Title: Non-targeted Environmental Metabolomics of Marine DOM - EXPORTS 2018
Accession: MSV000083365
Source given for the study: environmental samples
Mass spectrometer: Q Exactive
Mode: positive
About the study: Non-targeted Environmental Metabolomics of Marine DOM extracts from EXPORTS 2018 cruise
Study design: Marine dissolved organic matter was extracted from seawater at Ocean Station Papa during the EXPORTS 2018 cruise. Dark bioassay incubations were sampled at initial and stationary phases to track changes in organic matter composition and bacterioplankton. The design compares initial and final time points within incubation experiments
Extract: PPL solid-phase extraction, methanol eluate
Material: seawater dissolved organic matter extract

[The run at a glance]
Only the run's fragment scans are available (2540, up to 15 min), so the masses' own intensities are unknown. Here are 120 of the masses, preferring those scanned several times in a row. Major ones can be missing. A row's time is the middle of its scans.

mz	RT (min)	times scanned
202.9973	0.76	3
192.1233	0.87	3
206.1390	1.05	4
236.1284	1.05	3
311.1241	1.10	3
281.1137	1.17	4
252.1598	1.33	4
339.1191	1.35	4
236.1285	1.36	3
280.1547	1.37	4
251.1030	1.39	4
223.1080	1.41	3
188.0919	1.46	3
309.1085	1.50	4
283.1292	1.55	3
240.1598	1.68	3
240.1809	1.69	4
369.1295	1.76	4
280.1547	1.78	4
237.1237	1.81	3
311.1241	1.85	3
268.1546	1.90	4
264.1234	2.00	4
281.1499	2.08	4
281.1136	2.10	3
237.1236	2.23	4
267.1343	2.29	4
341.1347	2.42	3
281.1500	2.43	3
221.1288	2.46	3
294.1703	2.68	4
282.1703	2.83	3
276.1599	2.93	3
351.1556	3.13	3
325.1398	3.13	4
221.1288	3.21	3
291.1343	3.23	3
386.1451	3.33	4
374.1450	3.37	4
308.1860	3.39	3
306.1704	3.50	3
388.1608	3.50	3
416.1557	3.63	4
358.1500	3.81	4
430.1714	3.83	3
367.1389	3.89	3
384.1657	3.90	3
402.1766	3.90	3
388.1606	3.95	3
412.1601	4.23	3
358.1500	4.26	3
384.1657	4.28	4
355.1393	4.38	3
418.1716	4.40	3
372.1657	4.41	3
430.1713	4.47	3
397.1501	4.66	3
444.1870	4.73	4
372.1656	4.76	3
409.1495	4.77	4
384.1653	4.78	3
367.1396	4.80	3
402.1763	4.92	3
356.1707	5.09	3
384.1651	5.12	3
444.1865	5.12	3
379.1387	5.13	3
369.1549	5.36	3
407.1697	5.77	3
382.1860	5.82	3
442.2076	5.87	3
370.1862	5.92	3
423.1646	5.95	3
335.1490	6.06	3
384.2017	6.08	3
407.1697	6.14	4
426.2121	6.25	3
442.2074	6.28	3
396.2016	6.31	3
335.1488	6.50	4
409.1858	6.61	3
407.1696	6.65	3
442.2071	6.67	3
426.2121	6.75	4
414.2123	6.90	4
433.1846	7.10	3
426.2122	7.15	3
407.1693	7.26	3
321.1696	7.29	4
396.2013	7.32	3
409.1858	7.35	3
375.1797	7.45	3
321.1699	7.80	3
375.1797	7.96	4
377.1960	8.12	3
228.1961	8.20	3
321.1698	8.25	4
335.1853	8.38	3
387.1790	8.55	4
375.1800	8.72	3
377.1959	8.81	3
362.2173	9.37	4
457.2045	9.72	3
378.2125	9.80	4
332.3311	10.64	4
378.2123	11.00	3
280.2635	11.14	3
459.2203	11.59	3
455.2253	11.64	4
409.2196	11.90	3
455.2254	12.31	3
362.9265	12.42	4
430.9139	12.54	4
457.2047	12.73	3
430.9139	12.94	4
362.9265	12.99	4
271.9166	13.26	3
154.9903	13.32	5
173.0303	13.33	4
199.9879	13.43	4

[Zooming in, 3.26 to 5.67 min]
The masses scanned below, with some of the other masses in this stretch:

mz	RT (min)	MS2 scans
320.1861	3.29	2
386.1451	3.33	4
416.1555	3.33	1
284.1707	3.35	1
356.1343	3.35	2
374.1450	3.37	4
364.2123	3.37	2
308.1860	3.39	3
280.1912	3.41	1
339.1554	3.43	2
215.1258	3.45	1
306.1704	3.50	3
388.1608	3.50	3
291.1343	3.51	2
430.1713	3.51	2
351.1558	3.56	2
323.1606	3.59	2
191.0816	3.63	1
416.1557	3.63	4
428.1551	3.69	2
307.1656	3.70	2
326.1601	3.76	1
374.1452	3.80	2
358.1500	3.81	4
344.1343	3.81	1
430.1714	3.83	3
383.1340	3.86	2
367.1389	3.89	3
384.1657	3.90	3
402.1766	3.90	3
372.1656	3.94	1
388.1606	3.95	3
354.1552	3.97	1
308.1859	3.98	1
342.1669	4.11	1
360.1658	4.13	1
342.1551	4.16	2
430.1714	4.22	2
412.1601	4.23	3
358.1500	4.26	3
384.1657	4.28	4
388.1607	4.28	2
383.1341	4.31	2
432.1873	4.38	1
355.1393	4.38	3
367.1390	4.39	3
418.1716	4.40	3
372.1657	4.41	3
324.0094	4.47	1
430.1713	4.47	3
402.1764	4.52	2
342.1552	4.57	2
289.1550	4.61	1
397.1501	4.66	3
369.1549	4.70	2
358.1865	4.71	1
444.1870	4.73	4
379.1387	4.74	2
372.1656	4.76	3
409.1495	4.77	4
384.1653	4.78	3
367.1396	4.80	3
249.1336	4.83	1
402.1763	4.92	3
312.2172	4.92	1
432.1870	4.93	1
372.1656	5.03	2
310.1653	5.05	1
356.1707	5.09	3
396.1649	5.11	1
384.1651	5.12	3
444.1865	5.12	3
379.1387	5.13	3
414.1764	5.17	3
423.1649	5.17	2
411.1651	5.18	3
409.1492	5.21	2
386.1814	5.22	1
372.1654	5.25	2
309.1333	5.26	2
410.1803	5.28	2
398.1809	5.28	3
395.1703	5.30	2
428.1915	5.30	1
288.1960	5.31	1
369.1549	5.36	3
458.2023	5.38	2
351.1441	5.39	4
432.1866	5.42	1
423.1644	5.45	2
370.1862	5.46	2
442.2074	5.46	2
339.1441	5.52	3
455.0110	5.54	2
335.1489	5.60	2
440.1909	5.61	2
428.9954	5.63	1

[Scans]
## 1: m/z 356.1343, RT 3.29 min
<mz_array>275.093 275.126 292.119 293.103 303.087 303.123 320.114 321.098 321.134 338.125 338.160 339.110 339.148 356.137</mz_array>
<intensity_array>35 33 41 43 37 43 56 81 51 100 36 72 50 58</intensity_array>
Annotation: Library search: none. No formula scored well. Mass differences fit H2O to 338.125, H2O + NH3 to 321.098, 2 H2O to 320.114, CH2O2 + H2O to 292.119.

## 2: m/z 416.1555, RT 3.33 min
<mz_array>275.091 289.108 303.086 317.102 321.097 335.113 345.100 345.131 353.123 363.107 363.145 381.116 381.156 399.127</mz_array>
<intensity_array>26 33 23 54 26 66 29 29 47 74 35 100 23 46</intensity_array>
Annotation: Ion C18H26NO10+, likely [M+NH4]+ of C18H22O10; structure open. (p = 0.98).
Annotated peaks:
363.107 C18H19O8+ loss of 2 H2O + NH3
353.123 C17H21O8+ loss of CH5NO2
335.113 C17H19O7+
321.097 C16H17O7+
317.102 C17H17O6+
303.086 C16H15O6+
289.108 C16H17O5+
275.091 C15H15O5+

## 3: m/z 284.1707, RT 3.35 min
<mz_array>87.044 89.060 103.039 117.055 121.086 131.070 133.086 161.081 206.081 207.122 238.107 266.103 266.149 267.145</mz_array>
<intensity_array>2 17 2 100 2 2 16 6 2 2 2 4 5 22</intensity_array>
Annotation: [M+NH4]+ of C11H22O7; best candidate, uncertain: COC(=O)COCCOCCOCCOCCO. (p = 0.69).
Candidates for C11H22O7 [M+NH4]+, with the chance of each:
COC(=O)COCCOCCOCCOCCO: 69%
not listed: 31%
Annotated peaks:
267.145 C11H23O7+ loss of NH3
133.086 C6H13O3+ loss of C5H13NO4
117.055 C5H9O3+
89.060 C4H9O2+ loss of C7H17NO5

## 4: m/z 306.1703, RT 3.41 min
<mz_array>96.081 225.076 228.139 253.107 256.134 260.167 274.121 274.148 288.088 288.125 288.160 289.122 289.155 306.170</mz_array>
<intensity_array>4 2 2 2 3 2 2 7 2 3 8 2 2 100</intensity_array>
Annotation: Ion C17H24NO4+, likely [M+H]+ of C17H23NO4; structure open. This scan alone may not settle the call. (p = 0.83).
Annotated peaks:
306.170 precursor
288.160 C17H22NO3+ loss of H2O
274.121 C16H18O4+•
256.134 C16H18NO2+
228.139 C15H18NO+ loss of C2H6O3
96.081 C6H10N+

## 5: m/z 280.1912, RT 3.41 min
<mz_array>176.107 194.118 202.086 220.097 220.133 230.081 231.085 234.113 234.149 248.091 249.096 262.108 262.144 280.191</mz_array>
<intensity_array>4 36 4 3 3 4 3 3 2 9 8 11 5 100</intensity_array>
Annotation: Best ion formula, uncertain: C16H26NO3+. (p = 0.73).
Annotated peaks:
280.191 precursor
234.149 C14H20NO2+ loss of C2H6O
220.133 C13H18NO2+ loss of C3H8O
194.118 C11H16NO2+ loss of C5H10O
176.107 C11H14NO+ loss of C5H12O2

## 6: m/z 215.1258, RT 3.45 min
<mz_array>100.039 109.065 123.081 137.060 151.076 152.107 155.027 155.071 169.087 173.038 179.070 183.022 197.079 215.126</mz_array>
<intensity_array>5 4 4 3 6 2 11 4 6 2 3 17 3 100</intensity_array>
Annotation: Best ion formula, uncertain: C9H20NaO4+. This ion alone may not settle the call.

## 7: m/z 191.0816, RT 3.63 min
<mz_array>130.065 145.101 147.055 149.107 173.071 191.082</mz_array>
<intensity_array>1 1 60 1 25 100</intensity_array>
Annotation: Best ion formula, uncertain: C10H11N2O2+. (p = 0.74).
Annotated peaks:
191.082 precursor
173.071 C10H9N2O+ loss of H2O
147.055 C8H7N2O+ loss of C2H4O

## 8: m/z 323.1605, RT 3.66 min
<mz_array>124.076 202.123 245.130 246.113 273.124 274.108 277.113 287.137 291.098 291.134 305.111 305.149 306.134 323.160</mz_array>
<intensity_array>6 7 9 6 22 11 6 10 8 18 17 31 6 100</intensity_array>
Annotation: Ion formula C16H23N2O5+; adduct and structure open. (p = 0.98).
Annotated peaks:
323.160 precursor
306.134 C16H20NO5+ loss of NH3
305.149 C16H21N2O4+ loss of H2O
291.134 C15H19N2O4+ loss of CH4O
274.108 C15H16NO4+
273.124 C15H17N2O3+
246.113 C14H16NO3+ loss of C2H7NO2
202.123 C13H16NO+ loss of C3H7NO4
124.076 C7H10NO+ loss of C9H13NO4

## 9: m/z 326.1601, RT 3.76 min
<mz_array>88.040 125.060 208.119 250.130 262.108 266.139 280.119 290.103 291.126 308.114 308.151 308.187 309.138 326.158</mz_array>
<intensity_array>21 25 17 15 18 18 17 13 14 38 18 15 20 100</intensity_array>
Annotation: Ion formula C16H24NO6+; adduct and structure open. (p = 1.00).
Annotated peaks:
326.158 precursor
308.151 C16H22NO5+ loss of H2O
280.119 C14H18NO5+ loss of C2H6O
266.139 C14H20NO4+ loss of C2H4O2
262.108 C14H16NO4+
208.119 C8H18NO5+ loss of C8H6O
125.060 C7H9O2+
88.040 C3H6NO2+

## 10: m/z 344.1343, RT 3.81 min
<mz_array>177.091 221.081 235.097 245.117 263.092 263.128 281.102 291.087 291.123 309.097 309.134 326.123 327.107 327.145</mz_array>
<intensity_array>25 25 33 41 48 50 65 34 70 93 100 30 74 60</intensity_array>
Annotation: Ion formula C15H22NO8+; adduct and structure open. (p = 1.00).
Annotated peaks:
327.107 C15H19O8+ loss of NH3
326.123 C15H20NO7+ loss of H2O
309.097 C15H17O7+ loss of H2O + NH3
291.087 C15H15O6+ loss of 2 H2O + NH3
281.102 C14H17O6+ loss of CH5NO2
263.092 C14H15O5+
235.097 C13H15O4+ loss of C2H7NO4
221.081 C12H13O4+ loss of C3H9NO4
177.091 C11H13O2+ loss of C4H9NO6

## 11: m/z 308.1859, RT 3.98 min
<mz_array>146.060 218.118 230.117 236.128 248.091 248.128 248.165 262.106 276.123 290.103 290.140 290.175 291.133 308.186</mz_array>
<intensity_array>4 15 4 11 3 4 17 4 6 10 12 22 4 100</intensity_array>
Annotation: Ion C17H26NO4+, likely [M+H]+ of C17H25NO4; structure open. (p = 0.77).
Annotated peaks:
308.186 precursor
290.175 C17H24NO3+ loss of H2O
248.165 C15H22NO2+ loss of C2H4O2
248.128 C14H18NO3+ loss of C3H8O
236.128 C13H18NO3+ loss of C4H8O
230.117 C14H16NO2+
218.118 C13H16NO2+ loss of C4H10O2
146.060 C9H8NO+ loss of C8H18O3

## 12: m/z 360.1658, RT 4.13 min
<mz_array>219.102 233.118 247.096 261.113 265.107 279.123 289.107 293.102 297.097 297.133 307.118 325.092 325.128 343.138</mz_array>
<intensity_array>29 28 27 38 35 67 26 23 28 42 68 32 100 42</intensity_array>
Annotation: Ion C16H26NO8+, likely [M+NH4]+ of C16H22O8; structure open. (p = 0.98).
Annotated peaks:
343.138 C16H23O8+ loss of NH3
325.128 C16H21O7+ loss of H2O + NH3
307.118 C16H19O6+ loss of 2 H2O + NH3
297.133 C15H21O6+ loss of CH5NO2
297.097 C14H17O7+
293.102 C15H17O6+
289.107 C16H17O5+
279.123 C15H19O5+
265.107 C14H17O5+
261.113 C15H17O4+
247.096 C14H15O4+
233.118 C14H17O3+
219.102 C13H15O3+

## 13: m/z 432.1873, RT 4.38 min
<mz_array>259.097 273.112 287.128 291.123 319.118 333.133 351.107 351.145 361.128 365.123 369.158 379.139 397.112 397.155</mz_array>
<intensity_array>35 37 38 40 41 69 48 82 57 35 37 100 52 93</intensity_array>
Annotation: Ion C19H30NO10+, likely [M+NH4]+ of C19H26O10; structure open. (p = 0.90).
Annotated peaks:
379.139 C19H23O8+ loss of 2 H2O + NH3
365.123 C18H21O8+
361.128 C19H21O7+
351.145 C18H23O7+
351.107 C17H19O8+
333.133 C18H21O6+
319.118 C17H19O6+
291.123 C16H19O5+
287.128 C17H19O4+
273.112 C16H17O4+

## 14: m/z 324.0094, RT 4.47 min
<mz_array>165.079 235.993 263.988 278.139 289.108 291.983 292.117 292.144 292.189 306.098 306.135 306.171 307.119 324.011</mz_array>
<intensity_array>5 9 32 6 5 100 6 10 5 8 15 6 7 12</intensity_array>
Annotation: Ion C14H11ClNO4S+, likely [M+H]+ of C14H10ClNO4S; structure open. (p = 0.81).
Annotated peaks:
324.011 precursor
291.983 C13H7ClNO3S+ loss of CH4O
263.988 C12H7ClNO2S+ loss of C2H4O2
235.993 C11H7ClNOS+ loss of C3H4O3

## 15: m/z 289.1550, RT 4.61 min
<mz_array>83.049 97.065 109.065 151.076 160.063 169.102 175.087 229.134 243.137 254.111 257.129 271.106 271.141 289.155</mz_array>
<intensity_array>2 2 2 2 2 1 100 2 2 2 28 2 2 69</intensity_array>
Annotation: Formula only (level 4): C16H20N2O3, [M+H]+.
Annotated peaks:
289.155 precursor
257.129 C15H17N2O2+ loss of CH4O
175.087 C10H11N2O+ loss of C6H10O2

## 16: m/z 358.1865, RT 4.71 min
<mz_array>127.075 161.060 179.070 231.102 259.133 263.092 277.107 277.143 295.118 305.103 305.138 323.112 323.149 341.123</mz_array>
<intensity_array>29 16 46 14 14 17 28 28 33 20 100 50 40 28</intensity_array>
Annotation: Ion C17H28NO7+, likely [M+NH4]+ of C17H24O7; structure open. (p = 0.90).
Annotated peaks:
323.149 C17H23O6+ loss of H2O + NH3
305.138 C17H21O5+ loss of 2 H2O + NH3
295.118 C15H19O6+
277.143 C16H21O4+
277.107 C15H17O5+
263.092 C14H15O5+
259.133 C16H19O3+
231.102 C14H15O3+
179.070 C10H11O3+ loss of C7H17NO4
161.060 C10H9O2+
127.075 C7H11O2+

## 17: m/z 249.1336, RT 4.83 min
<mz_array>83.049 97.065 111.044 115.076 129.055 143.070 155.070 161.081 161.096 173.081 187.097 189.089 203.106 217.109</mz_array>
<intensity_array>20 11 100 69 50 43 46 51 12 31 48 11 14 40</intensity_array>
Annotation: Ion C11H21O6+, likely [M+H]+ of C11H20O6; structure open. (p = 0.96).
Candidates for C11H20O6 [M+H]+, with the chance of each:
6-O-[2-(2-hydroxyethoxy)ethyl] 1-O-methyl hexanedioate, COC(=O)CCCCC(=O)OCCOCCO (in silico): 13%
O=C(O)CCCCCC(=O)OCCOCCO (in silico): 4%
not listed: 83%
Annotated peaks:
187.097 C9H15O4+ loss of C2H6O2
173.081 C8H13O4+ loss of C3H8O2
161.081 C7H13O4+ loss of C4H8O2
155.070 C8H11O3+
143.070 C7H11O3+ loss of C4H10O3
129.055 C6H9O3+ loss of C5H12O3
115.076 C6H11O2+ loss of C5H10O4
111.044 C6H7O2+
97.065 C6H9O+ loss of C5H12O5
83.049 C5H7O+ loss of C6H14O5

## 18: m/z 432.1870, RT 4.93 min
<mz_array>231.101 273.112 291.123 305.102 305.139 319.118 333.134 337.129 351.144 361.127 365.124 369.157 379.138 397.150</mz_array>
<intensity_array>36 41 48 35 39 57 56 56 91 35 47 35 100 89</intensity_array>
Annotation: Ion formula C19H30NO10+; adduct and structure open. (p = 0.95).
Annotated peaks:
397.150 C19H25O9+ loss of H2O + NH3
379.138 C19H23O8+ loss of 2 H2O + NH3
365.124 C18H21O8+
361.127 C19H21O7+
351.144 C18H23O7+
337.129 C17H21O7+
333.134 C18H21O6+
319.118 C17H19O6+
305.139 C17H21O5+
305.102 C16H17O6+
291.123 C16H19O5+
273.112 C16H17O4+
231.101 C14H15O3+

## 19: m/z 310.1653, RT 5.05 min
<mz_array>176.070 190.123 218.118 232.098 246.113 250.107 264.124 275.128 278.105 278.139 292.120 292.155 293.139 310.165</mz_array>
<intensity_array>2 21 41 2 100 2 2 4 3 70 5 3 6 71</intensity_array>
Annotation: Ion formula C16H24NO5+; adduct and structure open. (p = 1.00).
Annotated peaks:
310.165 precursor
293.139 C16H21O5+ loss of NH3
278.139 C15H20NO4+ loss of CH4O
246.113 C14H16NO3+
218.118 C13H16NO2+ loss of C3H8O3
190.123 C12H16NO+ loss of C4H8O4

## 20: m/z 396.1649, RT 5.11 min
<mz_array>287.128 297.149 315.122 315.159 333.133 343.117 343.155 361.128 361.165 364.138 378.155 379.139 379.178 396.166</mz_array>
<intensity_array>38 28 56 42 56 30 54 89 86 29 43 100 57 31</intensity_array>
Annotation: Ion formula C19H26NO8+; adduct and structure open. (p = 0.99).
Annotated peaks:
396.166 precursor
379.139 C19H23O8+ loss of NH3
378.155 C19H24NO7+ loss of H2O
364.138 C18H22NO7+ loss of CH4O
361.128 C19H21O7+ loss of H2O + NH3
343.117 C19H19O6+ loss of 2 H2O + NH3
333.133 C18H21O6+ loss of CH5NO2
315.122 C18H19O5+
287.128 C17H19O4+ loss of C2H7NO4

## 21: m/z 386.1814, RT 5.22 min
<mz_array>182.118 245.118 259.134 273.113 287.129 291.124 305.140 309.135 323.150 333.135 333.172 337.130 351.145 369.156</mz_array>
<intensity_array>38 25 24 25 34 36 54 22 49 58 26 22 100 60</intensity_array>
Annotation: Ion formula C18H28NO8+; adduct and structure open. (p = 1.00).
Annotated peaks:
351.145 C18H23O7+ loss of H2O + NH3
333.135 C18H21O6+ loss of 2 H2O + NH3
323.150 C17H23O6+ loss of CH5NO2
291.124 C16H19O5+
287.129 C17H19O4+
273.113 C16H17O4+
259.134 C16H19O3+
245.118 C15H17O3+
182.118 C10H16NO2+

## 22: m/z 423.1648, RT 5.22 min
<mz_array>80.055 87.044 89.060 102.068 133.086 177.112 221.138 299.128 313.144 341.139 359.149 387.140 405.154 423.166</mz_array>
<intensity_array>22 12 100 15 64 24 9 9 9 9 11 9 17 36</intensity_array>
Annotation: Ion formula C21H27O9+; adduct and structure open. (p = 0.99).
Annotated peaks:
423.166 precursor
405.154 C21H25O8+ loss of H2O
359.149 C20H23O6+ loss of CH2O2 + H2O
341.139 C20H21O5+
313.144 C19H21O4+ loss of C2H6O5
299.128 C18H19O4+ loss of C3H8O5
221.138 C10H21O5+
177.112 C8H17O4+
133.086 C6H13O3+
89.060 C4H9O2+
87.044 C4H7O2+

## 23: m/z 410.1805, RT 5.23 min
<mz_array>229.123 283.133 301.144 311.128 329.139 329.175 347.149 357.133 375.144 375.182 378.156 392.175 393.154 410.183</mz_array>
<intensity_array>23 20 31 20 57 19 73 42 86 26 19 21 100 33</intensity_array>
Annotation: Ion C20H28NO8+, likely [M+NH4]+ of C20H24O8; structure open. (p = 0.96).
Annotated peaks:
410.183 precursor
393.154 C20H25O8+ loss of NH3
378.156 C19H24NO7+ loss of CH4O
375.144 C20H23O7+ loss of H2O + NH3
357.133 C20H21O6+ loss of 2 H2O + NH3
347.149 C19H23O6+ loss of CH5NO2
329.139 C19H21O5+
311.128 C19H19O4+
301.144 C18H21O4+ loss of C2H7NO4
283.133 C18H19O3+
229.123 C15H17O2+ loss of C5H11NO6

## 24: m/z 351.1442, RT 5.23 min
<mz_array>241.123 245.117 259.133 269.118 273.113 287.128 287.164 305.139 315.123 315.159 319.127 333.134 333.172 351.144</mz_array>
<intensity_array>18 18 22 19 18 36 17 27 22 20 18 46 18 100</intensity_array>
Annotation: Ion formula C18H23O7+; adduct and structure open. (p = 1.00).
Annotated peaks:
351.144 precursor
333.134 C18H21O6+ loss of H2O
315.123 C18H19O5+ loss of 2 H2O
305.139 C17H21O5+ loss of CH2O2
287.128 C17H19O4+ loss of CH2O2 + H2O
273.113 C16H17O4+ loss of C2H6O3
269.118 C17H17O3+
259.133 C16H19O3+ loss of C2H4O4
245.117 C15H17O3+ loss of C3H6O4
241.123 C16H17O2+ loss of C2H6O5

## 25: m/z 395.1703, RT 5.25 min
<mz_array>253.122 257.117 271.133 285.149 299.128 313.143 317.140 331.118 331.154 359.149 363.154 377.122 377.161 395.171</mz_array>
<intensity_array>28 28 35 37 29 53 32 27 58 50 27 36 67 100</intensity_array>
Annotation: Ion C20H27O8+, likely [M+H]+ of C20H26O8; structure open. (p = 0.95). Class: Prenol lipids.
Annotated peaks:
395.171 precursor
377.161 C20H25O7+ loss of H2O
359.149 C20H23O6+ loss of 2 H2O
331.154 C19H23O5+ loss of CH2O2 + H2O
331.118 C18H19O6+
317.140 C18H21O5+ loss of C2H6O3
313.143 C19H21O4+
299.128 C18H19O4+
285.149 C18H21O3+ loss of C2H6O5
271.133 C17H19O3+ loss of C3H8O5
257.117 C16H17O3+ loss of C4H10O5
253.122 C17H17O2+

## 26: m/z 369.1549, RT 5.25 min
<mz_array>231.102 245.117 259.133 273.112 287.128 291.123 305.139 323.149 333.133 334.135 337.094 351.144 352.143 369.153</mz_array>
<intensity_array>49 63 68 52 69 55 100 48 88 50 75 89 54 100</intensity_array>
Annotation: Ion formula C18H25O8+; adduct and structure open. (p = 1.00).
Annotated peaks:
369.153 precursor
351.144 C18H23O7+ loss of H2O
333.133 C18H21O6+ loss of 2 H2O
323.149 C17H23O6+ loss of CH2O2
305.139 C17H21O5+ loss of CH2O2 + H2O
291.123 C16H19O5+ loss of C2H6O3
287.128 C17H19O4+
273.112 C16H17O4+
259.133 C16H19O3+ loss of C2H6O5
245.117 C15H17O3+ loss of C3H8O5
231.102 C14H15O3+ loss of C4H10O5

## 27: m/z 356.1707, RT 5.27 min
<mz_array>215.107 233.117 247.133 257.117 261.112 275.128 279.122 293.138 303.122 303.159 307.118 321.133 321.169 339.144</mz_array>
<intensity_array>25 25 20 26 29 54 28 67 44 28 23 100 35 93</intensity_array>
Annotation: Ion C17H26NO7+, likely [M+NH4]+ of C17H22O7; structure open. (p = 0.98).
Annotated peaks:
339.144 C17H23O7+ loss of NH3
321.133 C17H21O6+ loss of H2O + NH3
307.118 C16H19O6+
303.122 C17H19O5+ loss of 2 H2O + NH3
293.138 C16H21O5+ loss of CH5NO2
279.122 C15H19O5+ loss of C2H7NO2
275.128 C16H19O4+
261.112 C15H17O4+
257.117 C16H17O3+
247.133 C15H19O3+ loss of C2H7NO4
233.117 C14H17O3+ loss of C3H9NO4
215.107 C14H15O2+

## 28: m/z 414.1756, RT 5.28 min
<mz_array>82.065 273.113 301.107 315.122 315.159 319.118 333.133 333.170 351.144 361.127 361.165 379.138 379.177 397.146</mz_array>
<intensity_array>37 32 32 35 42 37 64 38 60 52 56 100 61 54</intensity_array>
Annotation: Ion formula C19H28NO9+; adduct and structure open. (p = 1.00).
Annotated peaks:
379.138 C19H23O8+ loss of H2O + NH3
361.127 C19H21O7+ loss of 2 H2O + NH3
351.144 C18H23O7+ loss of CH5NO2
333.133 C18H21O6+
319.118 C17H19O6+
315.122 C18H19O5+
301.107 C17H17O5+
273.113 C16H17O4+

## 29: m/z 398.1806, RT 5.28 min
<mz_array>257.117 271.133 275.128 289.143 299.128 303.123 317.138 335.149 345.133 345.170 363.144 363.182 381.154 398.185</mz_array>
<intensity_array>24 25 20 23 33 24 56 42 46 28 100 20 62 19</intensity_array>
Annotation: Ion C19H28NO8+, likely [M+NH4]+ of C19H24O8; structure open. (p = 0.97).
Annotated peaks:
398.185 precursor
381.154 C19H25O8+ loss of NH3
363.144 C19H23O7+ loss of H2O + NH3
345.133 C19H21O6+ loss of 2 H2O + NH3
335.149 C18H23O6+ loss of CH5NO2
317.138 C18H21O5+
303.123 C17H19O5+
299.128 C18H19O4+
289.143 C17H21O4+ loss of C2H7NO4
275.128 C16H19O4+ loss of C3H9NO4
271.133 C17H19O3+
257.117 C16H17O3+

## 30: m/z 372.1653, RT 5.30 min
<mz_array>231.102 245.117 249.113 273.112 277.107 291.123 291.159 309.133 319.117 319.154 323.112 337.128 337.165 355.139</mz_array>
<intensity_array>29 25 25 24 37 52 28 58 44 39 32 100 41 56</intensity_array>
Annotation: Ion C17H26NO8+, likely [M+NH4]+ of C17H22O8; structure open. (p = 0.95).
Annotated peaks:
355.139 C17H23O8+ loss of NH3
337.128 C17H21O7+ loss of H2O + NH3
323.112 C16H19O7+
319.117 C17H19O6+ loss of 2 H2O + NH3
309.133 C16H21O6+ loss of CH5NO2
291.123 C16H19O5+
277.107 C15H17O5+
273.112 C16H17O4+
249.113 C14H17O4+ loss of C3H9NO4
245.117 C15H17O3+
231.102 C14H15O3+

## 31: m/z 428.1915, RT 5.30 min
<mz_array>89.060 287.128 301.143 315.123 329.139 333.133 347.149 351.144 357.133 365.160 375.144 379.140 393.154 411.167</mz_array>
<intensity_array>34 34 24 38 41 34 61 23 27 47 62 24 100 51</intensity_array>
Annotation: Ion C20H30NO9+, likely [M+NH4]+ of C20H26O9; structure open. (p = 0.95).
Annotated peaks:
393.154 C20H25O8+ loss of H2O + NH3
375.144 C20H23O7+ loss of 2 H2O + NH3
365.160 C19H25O7+ loss of CH5NO2
357.133 C20H21O6+
351.144 C18H23O7+ loss of C2H7NO2
347.149 C19H23O6+
333.133 C18H21O6+
329.139 C19H21O5+
315.123 C18H19O5+
301.143 C18H21O4+
287.128 C17H19O4+
89.060 C4H9O2+

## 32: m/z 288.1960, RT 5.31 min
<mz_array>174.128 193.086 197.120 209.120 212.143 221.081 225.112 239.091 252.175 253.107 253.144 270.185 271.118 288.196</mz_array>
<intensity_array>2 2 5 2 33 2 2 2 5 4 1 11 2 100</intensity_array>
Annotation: Ion formula C18H26NO2+; adduct and structure open. (p = 1.00).
Annotated peaks:
288.196 precursor
270.185 C18H24NO+ loss of H2O
252.175 C18H22N+ loss of 2 H2O
212.143 C15H18N+ loss of C3H8O2
197.120 C14H15N+•
174.128 C12H16N+ loss of C6H10O2

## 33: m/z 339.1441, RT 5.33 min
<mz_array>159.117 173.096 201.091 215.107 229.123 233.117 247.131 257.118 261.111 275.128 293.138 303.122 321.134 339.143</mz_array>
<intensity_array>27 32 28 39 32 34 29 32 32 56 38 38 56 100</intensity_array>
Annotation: Ion formula C17H23O7+; adduct and structure open. (p = 1.00).
Annotated peaks:
339.143 precursor
321.134 C17H21O6+ loss of H2O
303.122 C17H19O5+ loss of 2 H2O
293.138 C16H21O5+ loss of CH2O2
275.128 C16H19O4+ loss of CH2O2 + H2O
257.118 C16H17O3+
233.117 C14H17O3+ loss of C3H6O4
229.123 C15H17O2+ loss of C2H6O5
215.107 C14H15O2+ loss of C3H8O5
201.091 C13H13O2+ loss of C4H10O5
173.096 C12H13O+ loss of C5H10O6
159.117 C12H15+ loss of C5H8O7

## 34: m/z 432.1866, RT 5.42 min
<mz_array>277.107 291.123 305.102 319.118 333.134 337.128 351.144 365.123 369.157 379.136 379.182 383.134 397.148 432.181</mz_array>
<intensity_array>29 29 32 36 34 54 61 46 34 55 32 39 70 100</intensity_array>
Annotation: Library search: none. No formula scored well. Mass differences fit H2O + NH3 to 397.148.

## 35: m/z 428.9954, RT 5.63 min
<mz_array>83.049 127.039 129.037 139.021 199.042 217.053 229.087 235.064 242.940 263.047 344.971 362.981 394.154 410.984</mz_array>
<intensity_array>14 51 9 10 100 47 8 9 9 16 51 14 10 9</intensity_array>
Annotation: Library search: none. No formula scored well. By mass alone: 127.039 C6H7O3+, 83.049 C5H7O+.

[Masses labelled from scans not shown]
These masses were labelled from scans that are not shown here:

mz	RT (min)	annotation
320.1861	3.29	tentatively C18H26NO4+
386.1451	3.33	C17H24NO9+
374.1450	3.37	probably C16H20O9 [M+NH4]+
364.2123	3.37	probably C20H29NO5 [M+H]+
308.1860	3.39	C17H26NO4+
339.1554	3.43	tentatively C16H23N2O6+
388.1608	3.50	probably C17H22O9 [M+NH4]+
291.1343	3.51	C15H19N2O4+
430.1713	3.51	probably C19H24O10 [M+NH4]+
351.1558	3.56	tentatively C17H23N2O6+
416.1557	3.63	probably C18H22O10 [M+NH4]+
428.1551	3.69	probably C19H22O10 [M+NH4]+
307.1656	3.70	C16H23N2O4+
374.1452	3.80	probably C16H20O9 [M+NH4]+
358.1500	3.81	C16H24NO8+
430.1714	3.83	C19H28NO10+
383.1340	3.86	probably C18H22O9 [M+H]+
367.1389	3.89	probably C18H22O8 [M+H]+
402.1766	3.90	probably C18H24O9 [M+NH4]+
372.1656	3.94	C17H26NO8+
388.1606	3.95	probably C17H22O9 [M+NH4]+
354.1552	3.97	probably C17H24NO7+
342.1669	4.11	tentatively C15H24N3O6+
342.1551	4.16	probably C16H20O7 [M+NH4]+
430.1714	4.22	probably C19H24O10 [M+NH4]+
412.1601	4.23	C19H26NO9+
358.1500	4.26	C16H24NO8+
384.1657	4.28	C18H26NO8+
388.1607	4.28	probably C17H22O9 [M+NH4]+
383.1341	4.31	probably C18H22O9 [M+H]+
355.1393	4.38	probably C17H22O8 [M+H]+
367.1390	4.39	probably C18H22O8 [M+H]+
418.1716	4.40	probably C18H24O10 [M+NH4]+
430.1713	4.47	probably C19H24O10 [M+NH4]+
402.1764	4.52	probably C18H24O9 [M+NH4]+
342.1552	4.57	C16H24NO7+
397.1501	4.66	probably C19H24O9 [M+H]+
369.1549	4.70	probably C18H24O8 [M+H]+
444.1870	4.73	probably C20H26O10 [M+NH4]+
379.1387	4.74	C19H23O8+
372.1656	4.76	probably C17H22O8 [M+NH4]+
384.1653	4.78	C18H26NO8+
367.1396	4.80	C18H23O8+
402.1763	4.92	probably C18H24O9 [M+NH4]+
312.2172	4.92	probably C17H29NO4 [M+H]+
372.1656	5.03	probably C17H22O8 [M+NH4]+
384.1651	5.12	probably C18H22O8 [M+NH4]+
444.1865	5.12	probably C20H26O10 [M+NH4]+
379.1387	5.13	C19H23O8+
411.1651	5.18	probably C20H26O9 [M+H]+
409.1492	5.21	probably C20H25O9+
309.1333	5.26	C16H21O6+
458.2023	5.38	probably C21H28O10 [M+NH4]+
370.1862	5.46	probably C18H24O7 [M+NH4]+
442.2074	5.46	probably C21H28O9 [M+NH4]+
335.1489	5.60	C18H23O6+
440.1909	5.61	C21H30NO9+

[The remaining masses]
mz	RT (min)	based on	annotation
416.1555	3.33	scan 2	probably C18H22O10 [M+NH4]+
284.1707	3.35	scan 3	tentatively COC(=O)COCCOCCOCCOCCO, C11H22O7 [M+NH4]+, usually a lab contaminant
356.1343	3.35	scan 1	unassigned
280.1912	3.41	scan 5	tentatively C16H26NO3+
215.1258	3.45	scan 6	tentatively C9H20NaO4+
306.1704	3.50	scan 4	probably C17H23NO4 [M+H]+
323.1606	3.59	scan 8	C16H23N2O5+
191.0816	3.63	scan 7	tentatively C10H11N2O2+
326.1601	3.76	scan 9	C16H24NO6+
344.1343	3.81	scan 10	C15H22NO8+
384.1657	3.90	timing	probably [M+NH4]+ of the molecule that gives 367.1389 (C18H22O8)
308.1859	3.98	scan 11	probably C17H25NO4 [M+H]+
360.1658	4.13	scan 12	probably C16H22O8 [M+NH4]+
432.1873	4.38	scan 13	probably C19H26O10 [M+NH4]+
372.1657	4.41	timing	probably [M+NH4]+ of the molecule that gives 355.1393 (C17H22O8)
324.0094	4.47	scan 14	probably C14H10ClNO4S [M+H]+
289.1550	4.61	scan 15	probably C16H20N2O3 [M+H]+
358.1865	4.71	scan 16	probably C17H24O7 [M+NH4]+
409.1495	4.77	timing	probably [M+H-H2O]+ of the molecule that gives 444.1870 (C20H26O10)
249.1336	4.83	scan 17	probably C11H20O6 [M+H]+
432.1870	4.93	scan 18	C19H30NO10+
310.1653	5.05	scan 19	C16H24NO5+
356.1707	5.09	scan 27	probably C17H22O7 [M+NH4]+
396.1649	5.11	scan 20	C19H26NO8+
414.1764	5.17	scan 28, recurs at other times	C19H28NO9+ (perhaps background, or a peak's tail)
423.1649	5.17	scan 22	C21H27O9+
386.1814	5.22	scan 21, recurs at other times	C18H28NO8+ (perhaps background, or a peak's tail)
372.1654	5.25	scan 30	probably C17H22O8 [M+NH4]+
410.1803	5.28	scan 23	probably C20H24O8 [M+NH4]+
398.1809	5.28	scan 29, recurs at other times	probably C19H24O8 [M+NH4]+ (perhaps background, or a peak's tail)
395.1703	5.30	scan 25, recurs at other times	probably C20H26O8 [M+H]+ (perhaps background, or a peak's tail)
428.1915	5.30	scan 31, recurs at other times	probably C20H26O9 [M+NH4]+ (perhaps background, or a peak's tail)
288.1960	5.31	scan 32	C18H26NO2+
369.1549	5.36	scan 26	C18H25O8+
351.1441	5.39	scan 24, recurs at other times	C18H23O7+ (perhaps background, or a peak's tail)
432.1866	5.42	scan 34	unassigned
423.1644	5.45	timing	probably [M+H-H2O]+ of the molecule that gives 458.2023 (C21H28O10)
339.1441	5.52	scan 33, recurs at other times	C17H23O7+ (perhaps background, or a peak's tail)
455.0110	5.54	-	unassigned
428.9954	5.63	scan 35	unassigned

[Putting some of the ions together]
- At 3.89 min, 2 masses probably come from one molecule, C18H22O8: 367.1389 [M+H]+ and 384.1657 [M+NH4]+.
- At 4.38 min, 2 masses probably come from one molecule, C17H22O8: 355.1393 [M+H]+ and 372.1657 [M+NH4]+.
- At 4.73 min, 2 masses probably come from one molecule, C20H26O10: 444.1870 [M+NH4]+ and 409.1495 [M+H-H2O]+.
- At 5.38 min, 2 masses probably come from one molecule, C21H28O10: 458.2023 [M+NH4]+ and 423.1644 [M+H-H2O]+.